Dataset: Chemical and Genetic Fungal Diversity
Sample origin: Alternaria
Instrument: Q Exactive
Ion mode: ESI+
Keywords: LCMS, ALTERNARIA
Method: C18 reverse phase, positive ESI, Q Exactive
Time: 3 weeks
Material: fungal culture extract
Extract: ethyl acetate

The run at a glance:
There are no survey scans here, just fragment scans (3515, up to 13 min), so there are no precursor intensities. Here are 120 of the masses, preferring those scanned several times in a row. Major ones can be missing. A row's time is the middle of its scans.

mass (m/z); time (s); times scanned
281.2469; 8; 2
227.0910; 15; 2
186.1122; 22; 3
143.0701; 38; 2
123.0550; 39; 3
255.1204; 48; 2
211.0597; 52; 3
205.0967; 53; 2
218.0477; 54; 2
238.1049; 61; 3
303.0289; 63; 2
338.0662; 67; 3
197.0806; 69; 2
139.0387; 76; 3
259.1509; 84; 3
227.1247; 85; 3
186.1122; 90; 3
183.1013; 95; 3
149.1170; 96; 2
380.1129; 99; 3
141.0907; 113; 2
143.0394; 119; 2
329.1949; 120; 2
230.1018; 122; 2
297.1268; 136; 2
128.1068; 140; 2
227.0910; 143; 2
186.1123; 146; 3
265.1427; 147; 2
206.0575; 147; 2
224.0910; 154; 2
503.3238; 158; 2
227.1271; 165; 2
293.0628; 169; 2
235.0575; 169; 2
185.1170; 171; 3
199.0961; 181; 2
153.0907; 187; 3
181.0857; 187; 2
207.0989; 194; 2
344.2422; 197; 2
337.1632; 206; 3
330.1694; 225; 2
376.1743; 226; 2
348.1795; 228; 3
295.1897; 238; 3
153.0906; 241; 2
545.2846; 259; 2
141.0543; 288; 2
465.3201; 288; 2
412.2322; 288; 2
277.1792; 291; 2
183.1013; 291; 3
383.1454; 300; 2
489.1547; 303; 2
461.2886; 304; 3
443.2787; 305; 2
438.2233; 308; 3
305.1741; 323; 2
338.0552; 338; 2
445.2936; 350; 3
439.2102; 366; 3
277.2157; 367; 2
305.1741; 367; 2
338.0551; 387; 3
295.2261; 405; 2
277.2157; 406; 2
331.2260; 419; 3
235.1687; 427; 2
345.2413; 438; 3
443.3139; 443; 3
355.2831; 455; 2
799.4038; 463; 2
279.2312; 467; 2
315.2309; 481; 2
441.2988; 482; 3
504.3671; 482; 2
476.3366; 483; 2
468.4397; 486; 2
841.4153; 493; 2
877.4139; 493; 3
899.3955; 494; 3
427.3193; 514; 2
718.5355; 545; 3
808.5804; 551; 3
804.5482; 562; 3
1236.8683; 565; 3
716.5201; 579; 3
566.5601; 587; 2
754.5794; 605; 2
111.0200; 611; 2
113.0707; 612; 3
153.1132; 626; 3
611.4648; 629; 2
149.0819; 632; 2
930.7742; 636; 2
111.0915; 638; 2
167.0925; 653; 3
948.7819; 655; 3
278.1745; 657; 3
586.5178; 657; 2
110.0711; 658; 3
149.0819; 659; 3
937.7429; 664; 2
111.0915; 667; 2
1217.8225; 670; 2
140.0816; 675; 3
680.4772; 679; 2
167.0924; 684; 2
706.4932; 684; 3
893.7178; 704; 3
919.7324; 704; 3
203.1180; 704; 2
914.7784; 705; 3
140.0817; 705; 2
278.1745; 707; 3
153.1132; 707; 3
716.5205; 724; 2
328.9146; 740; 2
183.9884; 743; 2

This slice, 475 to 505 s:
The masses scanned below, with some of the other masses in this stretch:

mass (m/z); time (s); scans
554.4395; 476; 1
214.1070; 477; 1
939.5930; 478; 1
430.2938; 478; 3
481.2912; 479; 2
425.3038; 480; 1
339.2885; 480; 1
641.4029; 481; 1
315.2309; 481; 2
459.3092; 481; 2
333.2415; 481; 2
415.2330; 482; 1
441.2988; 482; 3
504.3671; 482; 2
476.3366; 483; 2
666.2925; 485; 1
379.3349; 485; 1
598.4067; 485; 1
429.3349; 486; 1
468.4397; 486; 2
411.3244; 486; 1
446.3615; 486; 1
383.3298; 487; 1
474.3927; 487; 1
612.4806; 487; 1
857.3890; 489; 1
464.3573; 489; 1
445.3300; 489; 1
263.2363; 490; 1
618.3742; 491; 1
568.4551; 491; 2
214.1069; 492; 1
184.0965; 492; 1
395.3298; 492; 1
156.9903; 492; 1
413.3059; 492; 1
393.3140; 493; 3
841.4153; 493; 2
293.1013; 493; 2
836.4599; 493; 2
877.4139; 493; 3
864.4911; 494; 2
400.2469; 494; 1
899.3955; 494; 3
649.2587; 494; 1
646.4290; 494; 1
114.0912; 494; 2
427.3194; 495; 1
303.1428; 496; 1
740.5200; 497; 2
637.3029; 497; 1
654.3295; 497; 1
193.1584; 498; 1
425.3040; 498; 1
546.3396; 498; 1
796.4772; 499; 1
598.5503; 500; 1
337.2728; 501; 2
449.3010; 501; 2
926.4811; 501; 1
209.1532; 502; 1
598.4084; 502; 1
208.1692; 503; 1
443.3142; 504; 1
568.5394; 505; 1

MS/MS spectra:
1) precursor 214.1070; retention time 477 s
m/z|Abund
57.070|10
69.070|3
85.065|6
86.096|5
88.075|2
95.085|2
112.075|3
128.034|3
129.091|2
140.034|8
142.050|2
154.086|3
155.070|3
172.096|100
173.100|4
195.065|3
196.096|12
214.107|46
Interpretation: Ion formula C10H16NO4+; adduct and structure open. (p = 1.00).
Assigned peaks:
214.107 C10H16NO4+ precursor
196.096 C10H14NO3+
172.096 C8H14NO3+
140.034 C6H6NO3+
86.096 C5H12N+
85.065 C5H9O+
57.070 C4H9+

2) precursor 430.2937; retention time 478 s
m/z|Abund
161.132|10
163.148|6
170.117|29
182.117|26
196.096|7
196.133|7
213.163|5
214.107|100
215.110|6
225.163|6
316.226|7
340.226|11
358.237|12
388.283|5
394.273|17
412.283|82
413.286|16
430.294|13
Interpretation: Level 2: C26H39NO4 | [M+H]+ | CCC(C)c1c(O)c(C(=O)C2C3C(C)CC(C)CC3C=CC2C2(C)OC2C)c(O)n1C Regioisomers cannot be ruled out by MS2.
Assigned peaks:
430.294 C26H40NO4+ precursor
412.283 C26H38NO3+
394.273 C26H36NO2+
388.283 C24H38NO3+
358.237 C22H32NO3+ from *C1C=CC2CC(C)CC(C)C2C1C(=O)c1c(O)c(C(C)CC)n(C)c1O
340.226 C22H30NO2+
316.226 C20H30NO2+
225.163 C17H21+
214.107 C10H16NO4+
213.163 C16H21+
196.133 C11H18NO2+
196.096 C10H14NO3+ from *C(=O)c1c(O)c(C(C)CC)n(C)c1O
182.117 C10H16NO2+
170.117 C9H16NO2+ from *c1c(O)c(C(C)CC)n(C)c1O
163.148 C12H19+
161.132 C12H17+

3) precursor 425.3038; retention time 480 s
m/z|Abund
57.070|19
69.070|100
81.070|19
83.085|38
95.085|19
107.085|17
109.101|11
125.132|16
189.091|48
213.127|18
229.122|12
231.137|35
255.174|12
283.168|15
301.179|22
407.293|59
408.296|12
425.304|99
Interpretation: Ion formula C28H41O3+; adduct and structure open. (p = 1.00).
Assigned peaks:
425.304 C28H41O3+ precursor
407.293 C28H39O2+
301.179 C19H25O3+
283.168 C19H23O2+
255.174 C18H23O+
231.137 C15H19O2+
229.122 C15H17O2+
213.127 C15H17O+
189.091 C12H13O2+
125.132 C9H17+
109.101 C8H13+
107.085 C8H11+
95.085 C7H11+
83.085 C6H11+
81.070 C6H9+
69.070 C5H9+
57.070 C4H9+

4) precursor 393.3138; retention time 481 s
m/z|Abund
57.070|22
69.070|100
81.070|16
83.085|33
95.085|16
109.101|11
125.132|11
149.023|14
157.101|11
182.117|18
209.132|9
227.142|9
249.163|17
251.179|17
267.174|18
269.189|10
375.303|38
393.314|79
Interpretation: Ion formula C28H41O+; adduct and structure open. (p = 0.97).
Assigned peaks:
393.314 C28H41O+ precursor
375.303 C28H39+
269.189 C19H25O+
267.174 C19H23O+
251.179 C19H23+
249.163 C19H21+
227.142 C16H19O+
209.132 C16H17+
157.101 C12H13+
125.132 C9H17+
109.101 C8H13+
95.085 C7H11+
83.085 C6H11+
81.070 C6H9+
69.070 C5H9+
57.070 C4H9+

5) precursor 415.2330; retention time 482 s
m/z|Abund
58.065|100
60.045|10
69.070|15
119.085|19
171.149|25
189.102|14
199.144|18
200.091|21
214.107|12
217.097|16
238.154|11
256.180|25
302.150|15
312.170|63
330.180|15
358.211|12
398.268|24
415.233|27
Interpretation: C22H30N4O4, [M+H]+: Tentoxin or an isomer (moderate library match). CC(C)CC1NC(=O)C(C)N(C)C(=O)CNC(=O)C(=Cc2ccccc2)N(C)C1=O. Belongs to Carboxylic acids and derivatives.
Assigned peaks:
415.233 C22H31N4O4+ precursor
358.211 C20H28N3O3+
330.180 C18H24N3O3+
312.170 C18H22N3O2+
302.150 C16H20N3O3+
256.180 C16H22N3+
238.154 C12H20N3O2+
217.097 C12H13N2O2+
199.144 C10H19N2O2+
189.102 C11H13N2O+
171.149 C9H19N2O+
69.070 C5H9+
58.065 C3H8N+

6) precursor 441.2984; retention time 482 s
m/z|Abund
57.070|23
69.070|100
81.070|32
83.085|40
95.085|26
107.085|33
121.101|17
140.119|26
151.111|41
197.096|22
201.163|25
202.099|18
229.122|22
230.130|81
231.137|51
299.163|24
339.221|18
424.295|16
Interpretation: Tentative composition C28H41O4+. (p = 0.88).
Assigned peaks:
424.295 C28H40O3+•
299.163 C19H23O3+
231.137 C15H19O2+
230.130 C15H18O2+•
229.122 C15H17O2+
202.099 C13H14O2+•
201.163 C15H21+
197.096 C14H13O+
151.111 C10H15O+
121.101 C9H13+
107.085 C8H11+
95.085 C7H11+
83.085 C6H11+
81.070 C6H9+
69.070 C5H9+
57.070 C4H9+

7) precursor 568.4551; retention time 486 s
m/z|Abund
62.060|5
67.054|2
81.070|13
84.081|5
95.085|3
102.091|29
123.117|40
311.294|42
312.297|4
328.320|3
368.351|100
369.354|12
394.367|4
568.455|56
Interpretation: Ion C33H62NO6+, likely [M+H]+ of C33H61NO6; structure open. (p = 0.97). Class: Fatty Acyls.
Assigned peaks:
568.455 C33H62NO6+ precursor
394.367 C25H48NO2+
368.351 C23H46NO2+
311.294 C20H39O2+
123.117 C9H15+
102.091 C5H12NO+
84.081 C5H10N+
81.070 C6H9+
62.060 C2H8NO+
Candidates for C33H61NO6 [M+H]+, with the chance of each:
22% CCCCCCCCCCCCCCCCCC(=O)OCCN1C(C)(C)CC(OC(=O)CCC(=O)O)CC1(C)C (in silico)
78% not listed

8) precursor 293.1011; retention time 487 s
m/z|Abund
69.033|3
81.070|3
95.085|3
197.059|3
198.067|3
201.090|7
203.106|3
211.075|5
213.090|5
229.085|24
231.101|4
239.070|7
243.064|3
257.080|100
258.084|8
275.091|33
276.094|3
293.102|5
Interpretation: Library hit: Altenuene; C15H16O6; [M+H]+; COc1cc(O)c2c(c1)C1=CC(O)C(O)CC1(C)OC2=O. (Organoheterocyclic compounds / Benzopyrans).
Assigned peaks:
293.102 C15H17O6+ precursor
275.091 C15H15O5+
257.080 C15H13O4+
239.070 C15H11O3+
231.101 C14H15O3+
229.085 C14H13O3+
213.090 C14H13O2+
211.075 C14H11O2+
203.106 C13H15O2+
201.090 C13H13O2+
197.059 C13H9O2+
69.033 C4H5O+

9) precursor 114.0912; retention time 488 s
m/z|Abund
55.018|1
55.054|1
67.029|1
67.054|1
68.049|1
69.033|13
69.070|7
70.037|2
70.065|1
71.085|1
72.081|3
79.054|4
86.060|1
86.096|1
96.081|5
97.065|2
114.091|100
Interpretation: Ion formula C6H12NO+; adduct and structure open. (p = 1.00).
Assigned peaks:
114.091 C6H12NO+ precursor
97.065 C6H9O+
96.081 C6H10N+
86.096 C5H12N+
86.060 C4H8NO+
79.054 C6H7+
72.081 C4H10N+
70.065 C4H8N+
69.070 C5H9+
69.033 C4H5O+
68.049 C4H6N+
67.054 C5H7+
55.054 C4H7+

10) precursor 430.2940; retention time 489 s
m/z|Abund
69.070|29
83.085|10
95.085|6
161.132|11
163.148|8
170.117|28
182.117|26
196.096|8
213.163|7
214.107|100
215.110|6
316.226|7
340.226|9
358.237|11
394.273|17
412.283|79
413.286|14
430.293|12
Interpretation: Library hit: c1(O)c(C(=O)C2C3C(C)CC(C)CC3C=CC2C2(C)OC2C)c(O)n(C)c1C(C)CC; C26H39NO4; [M+H]+.
Assigned peaks:
430.293 C26H40NO4+ precursor
412.283 C26H38NO3+
394.273 C26H36NO2+
358.237 C22H32NO3+ from *C1C=CC2CC(C)CC(C)C2C1C(=O)c1c(O)c(C(C)CC)n(C)c1O
340.226 C22H30NO2+
316.226 C20H30NO2+
214.107 C10H16NO4+
213.163 C16H21+
196.096 C10H14NO3+ from *C(=O)c1c(O)c(C(C)CC)n(C)c1O
182.117 C10H16NO2+
170.117 C9H16NO2+ from *c1c(O)c(C(C)CC)n(C)c1O
163.148 C12H19+
161.132 C12H17+
95.085 C7H11+
69.070 C5H9+

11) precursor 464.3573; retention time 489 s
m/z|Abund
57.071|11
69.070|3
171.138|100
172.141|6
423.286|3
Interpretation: Likely Tetraethylene glycol di(2-ethylhexanoate), CCCCC(CC)C(=O)OCCOCCOCCOCCOC(=O)C(CC)CCCC (C24H46O7, [M+NH4]+). (p = 0.75).
Assigned peaks:
171.138 C10H19O2+ from *CCOC(=O)C(CC)CCCC
57.071 C4H9+ from *CCCC
Candidates for C24H46O7 [M+NH4]+, with the chance of each:
75% Tetraethylene glycol di(2-ethylhexanoate), CCCCC(CC)C(=O)OCCOCCOCCOCCOC(=O)C(CC)CCCC
25% not listed

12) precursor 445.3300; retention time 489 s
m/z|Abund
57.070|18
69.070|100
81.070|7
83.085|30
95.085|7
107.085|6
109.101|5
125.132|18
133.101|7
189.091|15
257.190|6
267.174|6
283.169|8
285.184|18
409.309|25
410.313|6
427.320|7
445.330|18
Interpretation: Ion formula C28H45O4+; adduct and structure open. (p = 1.00).
Assigned peaks:
445.330 C28H45O4+ precursor
427.320 C28H43O3+
409.309 C28H41O2+
285.184 C19H25O2+
257.190 C18H25O+
189.091 C12H13O2+
133.101 C10H13+
125.132 C9H17+
109.101 C8H13+
107.085 C8H11+
95.085 C7H11+
83.085 C6H11+
81.070 C6H9+
69.070 C5H9+
57.070 C4H9+

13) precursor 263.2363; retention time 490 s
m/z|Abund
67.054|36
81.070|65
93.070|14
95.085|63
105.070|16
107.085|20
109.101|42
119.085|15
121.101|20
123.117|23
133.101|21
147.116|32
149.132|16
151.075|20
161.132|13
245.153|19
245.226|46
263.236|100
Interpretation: Ion formula C18H31O+; adduct and structure open. (p = 1.00). Class: Fatty Acyls. Possibly formed in the source.
Assigned peaks:
263.236 C18H31O+ precursor
245.226 C18H29+
161.132 C12H17+
149.132 C11H17+
147.116 C11H15+
133.101 C10H13+
123.117 C9H15+
121.101 C9H13+
119.085 C9H11+
109.101 C8H13+
107.085 C8H11+
105.070 C8H9+
95.085 C7H11+
93.070 C7H9+
81.070 C6H9+
67.054 C5H7+

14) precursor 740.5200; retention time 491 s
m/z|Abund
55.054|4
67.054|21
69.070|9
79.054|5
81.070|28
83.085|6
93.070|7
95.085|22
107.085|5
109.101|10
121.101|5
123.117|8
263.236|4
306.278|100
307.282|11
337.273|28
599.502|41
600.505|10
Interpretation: PE 36:4, C41H74NO8P, [M+H]+; phosphatidylethanolamine by its class-specific fragments.
Assigned peaks:
599.502 C39H67O4+
337.273 C21H37O3+
306.278 C20H36NO+
263.236 C18H31O+
123.117 C9H15+
121.101 C9H13+
109.101 C8H13+
107.085 C8H11+
95.085 C7H11+
93.070 C7H9+
83.085 C6H11+
81.070 C6H9+
79.054 C6H7+
69.070 C5H9+
67.054 C5H7+
55.054 C4H7+

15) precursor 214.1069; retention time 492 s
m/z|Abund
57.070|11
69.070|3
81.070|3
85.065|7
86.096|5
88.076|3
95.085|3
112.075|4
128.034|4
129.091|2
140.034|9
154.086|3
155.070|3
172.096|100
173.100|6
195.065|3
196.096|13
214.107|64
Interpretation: Ion formula C10H16NO4+; adduct and structure open. (p = 1.00).
Assigned peaks:
214.107 C10H16NO4+ precursor
196.096 C10H14NO3+
172.096 C8H14NO3+
140.034 C6H6NO3+
112.075 C6H10NO+
86.096 C5H12N+
85.065 C5H9O+
57.070 C4H9+

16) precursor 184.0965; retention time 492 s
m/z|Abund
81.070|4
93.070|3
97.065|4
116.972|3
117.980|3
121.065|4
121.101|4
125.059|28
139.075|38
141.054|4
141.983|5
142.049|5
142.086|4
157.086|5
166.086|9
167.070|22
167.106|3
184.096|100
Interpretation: Ion formula C9H14NO3+; adduct and structure open. (p = 0.99).
Assigned peaks:
184.096 C9H14NO3+ precursor
167.070 C9H11O3+
166.086 C9H12NO2+
157.086 C8H13O3+
142.086 C7H12NO2+
142.049 C6H8NO3+
141.054 C7H9O3+
139.075 C8H11O2+
125.059 C7H9O2+
121.065 C8H9O+
97.065 C6H9O+
93.070 C7H9+
81.070 C6H9+

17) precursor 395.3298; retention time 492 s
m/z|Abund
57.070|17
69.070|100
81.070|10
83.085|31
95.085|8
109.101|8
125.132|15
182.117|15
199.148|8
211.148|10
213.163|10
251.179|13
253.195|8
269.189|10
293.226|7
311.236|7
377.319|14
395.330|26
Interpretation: Ion C28H43O+, likely [M+H]+ of C28H42O; structure open. (p = 0.76). Class: Steroids and steroid derivatives.
Assigned peaks:
395.330 C28H43O+ precursor
377.319 C28H41+
311.236 C22H31O+
293.226 C22H29+
269.189 C19H25O+
253.195 C19H25+
251.179 C19H23+
213.163 C16H21+
211.148 C16H19+
199.148 C15H19+
125.132 C9H17+
109.101 C8H13+
95.085 C7H11+
83.085 C6H11+
81.070 C6H9+
69.070 C5H9+
57.070 C4H9+
Candidates, with the chance of each:
34% CC(C)C(C)C=CC(C)C1CC=C2C3=C(CCC21C)C1(C)CCC(O)CC1=CC3 as [M+H]+
14% Cerevisterol, CC(C)C(C)C=CC(C)C1CCC2C3=CC(O)C4(O)CC(O)CCC4(C)C3CCC21C as [M+H-2H2O]+
52% not listed

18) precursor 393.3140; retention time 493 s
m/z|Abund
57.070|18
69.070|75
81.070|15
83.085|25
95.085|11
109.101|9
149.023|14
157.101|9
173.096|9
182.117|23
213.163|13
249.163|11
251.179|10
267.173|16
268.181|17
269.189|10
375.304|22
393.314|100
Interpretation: Ion formula C28H41O+; adduct and structure open. (p = 0.96). Class: Steroids and steroid derivatives.
Assigned peaks:
393.314 C28H41O+ precursor
375.304 C28H39+
269.189 C19H25O+
268.181 C19H24O+•
267.173 C19H23O+
251.179 C19H23+
249.163 C19H21+
213.163 C16H21+
173.096 C12H13O+
157.101 C12H13+
109.101 C8H13+
95.085 C7H11+
83.085 C6H11+
81.070 C6H9+
69.070 C5H9+
57.070 C4H9+

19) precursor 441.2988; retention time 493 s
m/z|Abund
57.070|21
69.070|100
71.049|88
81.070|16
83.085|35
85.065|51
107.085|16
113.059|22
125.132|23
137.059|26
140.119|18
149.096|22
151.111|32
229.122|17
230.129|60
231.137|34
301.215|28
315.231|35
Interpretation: Ion formula C28H41O4+; adduct and structure open. (p = 0.93).
Assigned peaks:
315.231 C21H31O2+
301.215 C20H29O2+
231.137 C15H19O2+
230.129 C15H18O2+•
229.122 C15H17O2+
151.111 C10H15O+
149.096 C10H13O+
137.059 C8H9O2+
125.132 C9H17+
113.059 C6H9O2+
107.085 C8H11+
85.065 C5H9O+
83.085 C6H11+
81.070 C6H9+
71.049 C4H7O+
69.070 C5H9+
57.070 C4H9+

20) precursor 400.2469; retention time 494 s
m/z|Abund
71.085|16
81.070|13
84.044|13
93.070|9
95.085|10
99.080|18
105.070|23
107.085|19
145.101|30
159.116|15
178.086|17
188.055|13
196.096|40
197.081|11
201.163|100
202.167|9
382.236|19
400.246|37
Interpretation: Level 3: C24H33NO4 | [M+H]+ | Altersetin or isomer | CC=CC=CC1C=CC2CC(C)CCC2C1(C)C(O)=C1C(=O)C(C(C)O)N=C1O Could also be CC=CC=CC1C=CC2CC(C)CCC2C1(C)C(=O)c1c(O)[nH]c(C(C)O)c1O. Belongs to Organoheterocyclic compounds > Pyrrolines.
Assigned peaks:
400.246 C24H34NO4+ precursor
382.236 C24H32NO3+
201.163 C15H21+
196.096 C10H14NO3+
178.086 C10H12NO2+
159.116 C12H15+
145.101 C11H13+
107.085 C8H11+
105.070 C8H9+
95.085 C7H11+
93.070 C7H9+
84.044 C4H6NO+
81.070 C6H9+

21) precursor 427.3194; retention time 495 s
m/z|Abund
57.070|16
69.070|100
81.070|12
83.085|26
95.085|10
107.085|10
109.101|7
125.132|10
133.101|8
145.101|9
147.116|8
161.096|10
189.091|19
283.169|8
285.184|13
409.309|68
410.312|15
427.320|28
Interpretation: Ion C28H43O3+, likely [M+H]+ of C28H42O3; structure open. (p = 0.82). Class: Steroids and steroid derivatives.
Assigned peaks:
427.320 C28H43O3+ precursor
409.309 C28H41O2+
285.184 C19H25O2+
283.169 C19H23O2+
189.091 C12H13O2+
161.096 C11H13O+
147.116 C11H15+
145.101 C11H13+
133.101 C10H13+
125.132 C9H17+
109.101 C8H13+
107.085 C8H11+
95.085 C7H11+
83.085 C6H11+
81.070 C6H9+
69.070 C5H9+
57.070 C4H9+
Candidates for C28H42O3 [M+H]+, with the chance of each:
7% 5,8-Epidioxyergosta-6,9(11),22-trien-3-ol, CC(C)C(C)C=CC(C)C1CCC2C34C=CC5(CC(O)CCC5(C)C3=CCC12C)OO4
6% CC(C)C(C)C=CC(C)C1CCC2C3C(=O)C4OC45CC(O)CCC5(C)C3=CCC12C
87% not listed

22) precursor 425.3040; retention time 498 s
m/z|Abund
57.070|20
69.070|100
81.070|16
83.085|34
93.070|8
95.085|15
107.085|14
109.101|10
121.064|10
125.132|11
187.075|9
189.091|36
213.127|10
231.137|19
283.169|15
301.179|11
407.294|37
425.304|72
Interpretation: Ion formula C28H41O3+; adduct and structure open. (p = 1.00).
Assigned peaks:
425.304 C28H41O3+ precursor
407.294 C28H39O2+
301.179 C19H25O3+
283.169 C19H23O2+
231.137 C15H19O2+
213.127 C15H17O+
189.091 C12H13O2+
187.075 C12H11O2+
125.132 C9H17+
121.064 C8H9O+
109.101 C8H13+
107.085 C8H11+
95.085 C7H11+
93.070 C7H9+
83.085 C6H11+
81.070 C6H9+
69.070 C5H9+
57.070 C4H9+

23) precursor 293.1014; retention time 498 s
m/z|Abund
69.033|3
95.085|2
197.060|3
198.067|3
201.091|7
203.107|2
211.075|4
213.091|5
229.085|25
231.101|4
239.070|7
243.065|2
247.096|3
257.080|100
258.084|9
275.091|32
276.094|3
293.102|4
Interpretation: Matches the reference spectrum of Altenuene. Formula C15H16O6, ion [M+H]+, structure COc1cc(O)c2c(c1)C1=CC(O)C(O)CC1(C)OC2=O. Belongs to Organoheterocyclic compounds > Benzopyrans.
Assigned peaks:
293.102 C15H17O6+ precursor
275.091 C15H15O5+
257.080 C15H13O4+
239.070 C15H11O3+
231.101 C14H15O3+
229.085 C14H13O3+
213.091 C14H13O2+
211.075 C14H11O2+
203.107 C13H15O2+
201.091 C13H13O2+
197.060 C13H9O2+
69.033 C4H5O+

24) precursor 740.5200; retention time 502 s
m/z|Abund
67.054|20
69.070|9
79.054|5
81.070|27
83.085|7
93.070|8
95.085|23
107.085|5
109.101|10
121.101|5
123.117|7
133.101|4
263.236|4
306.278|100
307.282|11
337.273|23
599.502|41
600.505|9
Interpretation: Lipid: PE 36:4 (C41H74NO8P, [M+H]+). Sum composition; the individual chains are not resolved.
Assigned peaks:
599.502 C39H67O4+
337.273 C21H37O3+
306.278 C20H36NO+
263.236 C18H31O+
133.101 C10H13+
123.117 C9H15+
121.101 C9H13+
109.101 C8H13+
107.085 C8H11+
95.085 C7H11+
93.070 C7H9+
83.085 C6H11+
81.070 C6H9+
79.054 C6H7+
69.070 C5H9+
67.054 C5H7+

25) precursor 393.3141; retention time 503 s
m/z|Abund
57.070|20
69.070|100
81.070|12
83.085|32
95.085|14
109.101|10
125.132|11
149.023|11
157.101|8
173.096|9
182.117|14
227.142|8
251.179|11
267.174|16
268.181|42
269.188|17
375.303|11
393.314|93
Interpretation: Ion formula C28H41O+; adduct and structure open. (p = 0.95).
Assigned peaks:
393.314 C28H41O+ precursor
375.303 C28H39+
268.181 C19H24O+•
267.174 C19H23O+
251.179 C19H23+
227.142 C16H19O+
173.096 C12H13O+
157.101 C12H13+
125.132 C9H17+
109.101 C8H13+
95.085 C7H11+
83.085 C6H11+
81.070 C6H9+
69.070 C5H9+
57.070 C4H9+

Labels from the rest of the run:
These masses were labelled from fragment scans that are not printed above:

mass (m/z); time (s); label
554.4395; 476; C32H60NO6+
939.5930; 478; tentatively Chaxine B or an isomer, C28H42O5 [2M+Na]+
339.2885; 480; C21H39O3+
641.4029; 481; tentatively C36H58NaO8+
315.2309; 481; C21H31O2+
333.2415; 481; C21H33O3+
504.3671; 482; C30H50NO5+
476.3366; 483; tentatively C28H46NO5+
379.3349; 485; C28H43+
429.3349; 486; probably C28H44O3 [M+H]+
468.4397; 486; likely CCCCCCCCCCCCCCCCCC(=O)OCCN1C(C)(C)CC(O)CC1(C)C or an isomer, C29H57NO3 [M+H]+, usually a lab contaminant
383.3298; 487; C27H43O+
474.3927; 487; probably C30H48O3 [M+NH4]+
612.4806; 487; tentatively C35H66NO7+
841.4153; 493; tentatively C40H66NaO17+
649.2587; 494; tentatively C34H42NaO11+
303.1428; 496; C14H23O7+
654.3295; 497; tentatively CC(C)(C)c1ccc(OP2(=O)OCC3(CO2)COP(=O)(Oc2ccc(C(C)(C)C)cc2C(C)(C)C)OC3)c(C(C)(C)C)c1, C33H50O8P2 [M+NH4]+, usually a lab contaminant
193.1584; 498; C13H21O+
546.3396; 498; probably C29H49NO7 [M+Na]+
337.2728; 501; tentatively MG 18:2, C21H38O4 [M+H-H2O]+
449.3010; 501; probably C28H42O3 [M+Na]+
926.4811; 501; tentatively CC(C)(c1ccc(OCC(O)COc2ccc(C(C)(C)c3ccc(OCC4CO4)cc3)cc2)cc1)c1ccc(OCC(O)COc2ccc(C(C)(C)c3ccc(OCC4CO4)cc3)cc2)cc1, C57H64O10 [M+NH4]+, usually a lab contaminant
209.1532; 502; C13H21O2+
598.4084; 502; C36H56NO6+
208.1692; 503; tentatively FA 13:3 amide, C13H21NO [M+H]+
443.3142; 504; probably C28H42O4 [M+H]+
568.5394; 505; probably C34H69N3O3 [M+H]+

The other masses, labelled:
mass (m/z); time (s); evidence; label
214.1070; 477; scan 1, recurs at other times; C10H16NO4+ (perhaps background, or a peak's tail)
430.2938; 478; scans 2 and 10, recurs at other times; putatively CCC(C)c1c(O)c(C(=O)C2C3C(C)CC(C)CC3C=CC2C2(C)OC2C)c(O)n1C, C26H39NO4 [M+H]+ (perhaps background, or a peak's tail)
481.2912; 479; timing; probably [M+Na]+ of the molecule that gives 939.5930 (tentatively Chaxine B or an isomer)
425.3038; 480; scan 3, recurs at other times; C28H41O3+ (perhaps background, or a peak's tail)
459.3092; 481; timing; probably [M+H]+ of the molecule that gives 939.5930 (tentatively Chaxine B or an isomer)
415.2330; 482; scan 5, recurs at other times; tentatively Tentoxin or an isomer, C22H30N4O4 [M+H]+ (perhaps background, or a peak's tail)
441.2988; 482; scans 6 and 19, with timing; probably [M+H-H2O]+ of the molecule that gives 939.5930 (tentatively Chaxine B or an isomer)
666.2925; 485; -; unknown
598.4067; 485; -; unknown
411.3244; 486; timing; probably [M+H-H2O]+ of the molecule that gives 429.3349 (C28H44O3)
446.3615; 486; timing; probably [M+NH4]+ of the molecule that gives 429.3349 (C28H44O3)
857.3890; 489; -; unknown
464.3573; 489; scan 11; likely Tetraethylene glycol di(2-ethylhexanoate), C24H46O7 [M+NH4]+, usually a lab contaminant
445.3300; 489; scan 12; C28H45O4+
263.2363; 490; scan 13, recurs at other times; C18H31O+ (perhaps background, or a peak's tail)
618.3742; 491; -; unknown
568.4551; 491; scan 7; probably C33H61NO6 [M+H]+
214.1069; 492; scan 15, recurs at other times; C10H16NO4+ (perhaps background, or a peak's tail)
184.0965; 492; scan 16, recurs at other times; C9H14NO3+ (perhaps background, or a peak's tail)
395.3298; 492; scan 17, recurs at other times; probably C28H42O [M+H]+ (perhaps background, or a peak's tail)
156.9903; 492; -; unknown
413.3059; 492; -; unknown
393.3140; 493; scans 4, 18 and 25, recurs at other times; C28H41O+ (perhaps background, or a peak's tail)
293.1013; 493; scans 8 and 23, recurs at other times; putatively Altenuene, C15H16O6 [M+H]+ (perhaps background, or a peak's tail)
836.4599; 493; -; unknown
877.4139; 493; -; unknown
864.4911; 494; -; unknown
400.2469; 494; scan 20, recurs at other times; tentatively Altersetin or an isomer, C24H33NO4 [M+H]+ (perhaps background, or a peak's tail)
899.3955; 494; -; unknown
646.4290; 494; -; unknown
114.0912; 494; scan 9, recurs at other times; C6H12NO+ (perhaps background, or a peak's tail)
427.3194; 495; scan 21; probably C28H42O3 [M+H]+
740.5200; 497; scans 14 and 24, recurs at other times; PE 36:4, C41H74NO8P [M+H]+ (perhaps background, or a peak's tail)
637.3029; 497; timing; probably [M+H]+ of the molecule that gives 654.3295 (C33H50O8P2), usually a lab contaminant
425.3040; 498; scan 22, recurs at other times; C28H41O3+ (perhaps background, or a peak's tail)
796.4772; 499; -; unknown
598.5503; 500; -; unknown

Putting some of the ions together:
- At 478 s, 4 masses probably come from one molecule, tentatively Chaxine B or an isomer (C28H42O5): 939.5930 [2M+Na]+, 459.3092 [M+H]+, 481.2912 [M+Na]+ and 441.2988 [M+H-H2O]+.
- At 486 s, 3 masses probably come from one molecule, C28H44O3: 429.3349 [M+H]+, 446.3615 [M+NH4]+ and 411.3244 [M+H-H2O]+.
- At 497 s, 2 masses probably come from one molecule, tentatively CC(C)(C)c1ccc(OP2(=O)OCC3(CO2)COP(=O)(Oc2ccc(C(C)(C)C)cc2C(C)(C)C)OC3)c(C(C)(C)C)c1 (C33H50O8P2), usually a lab contaminant: 654.3295 [M+NH4]+ and 637.3029 [M+H]+.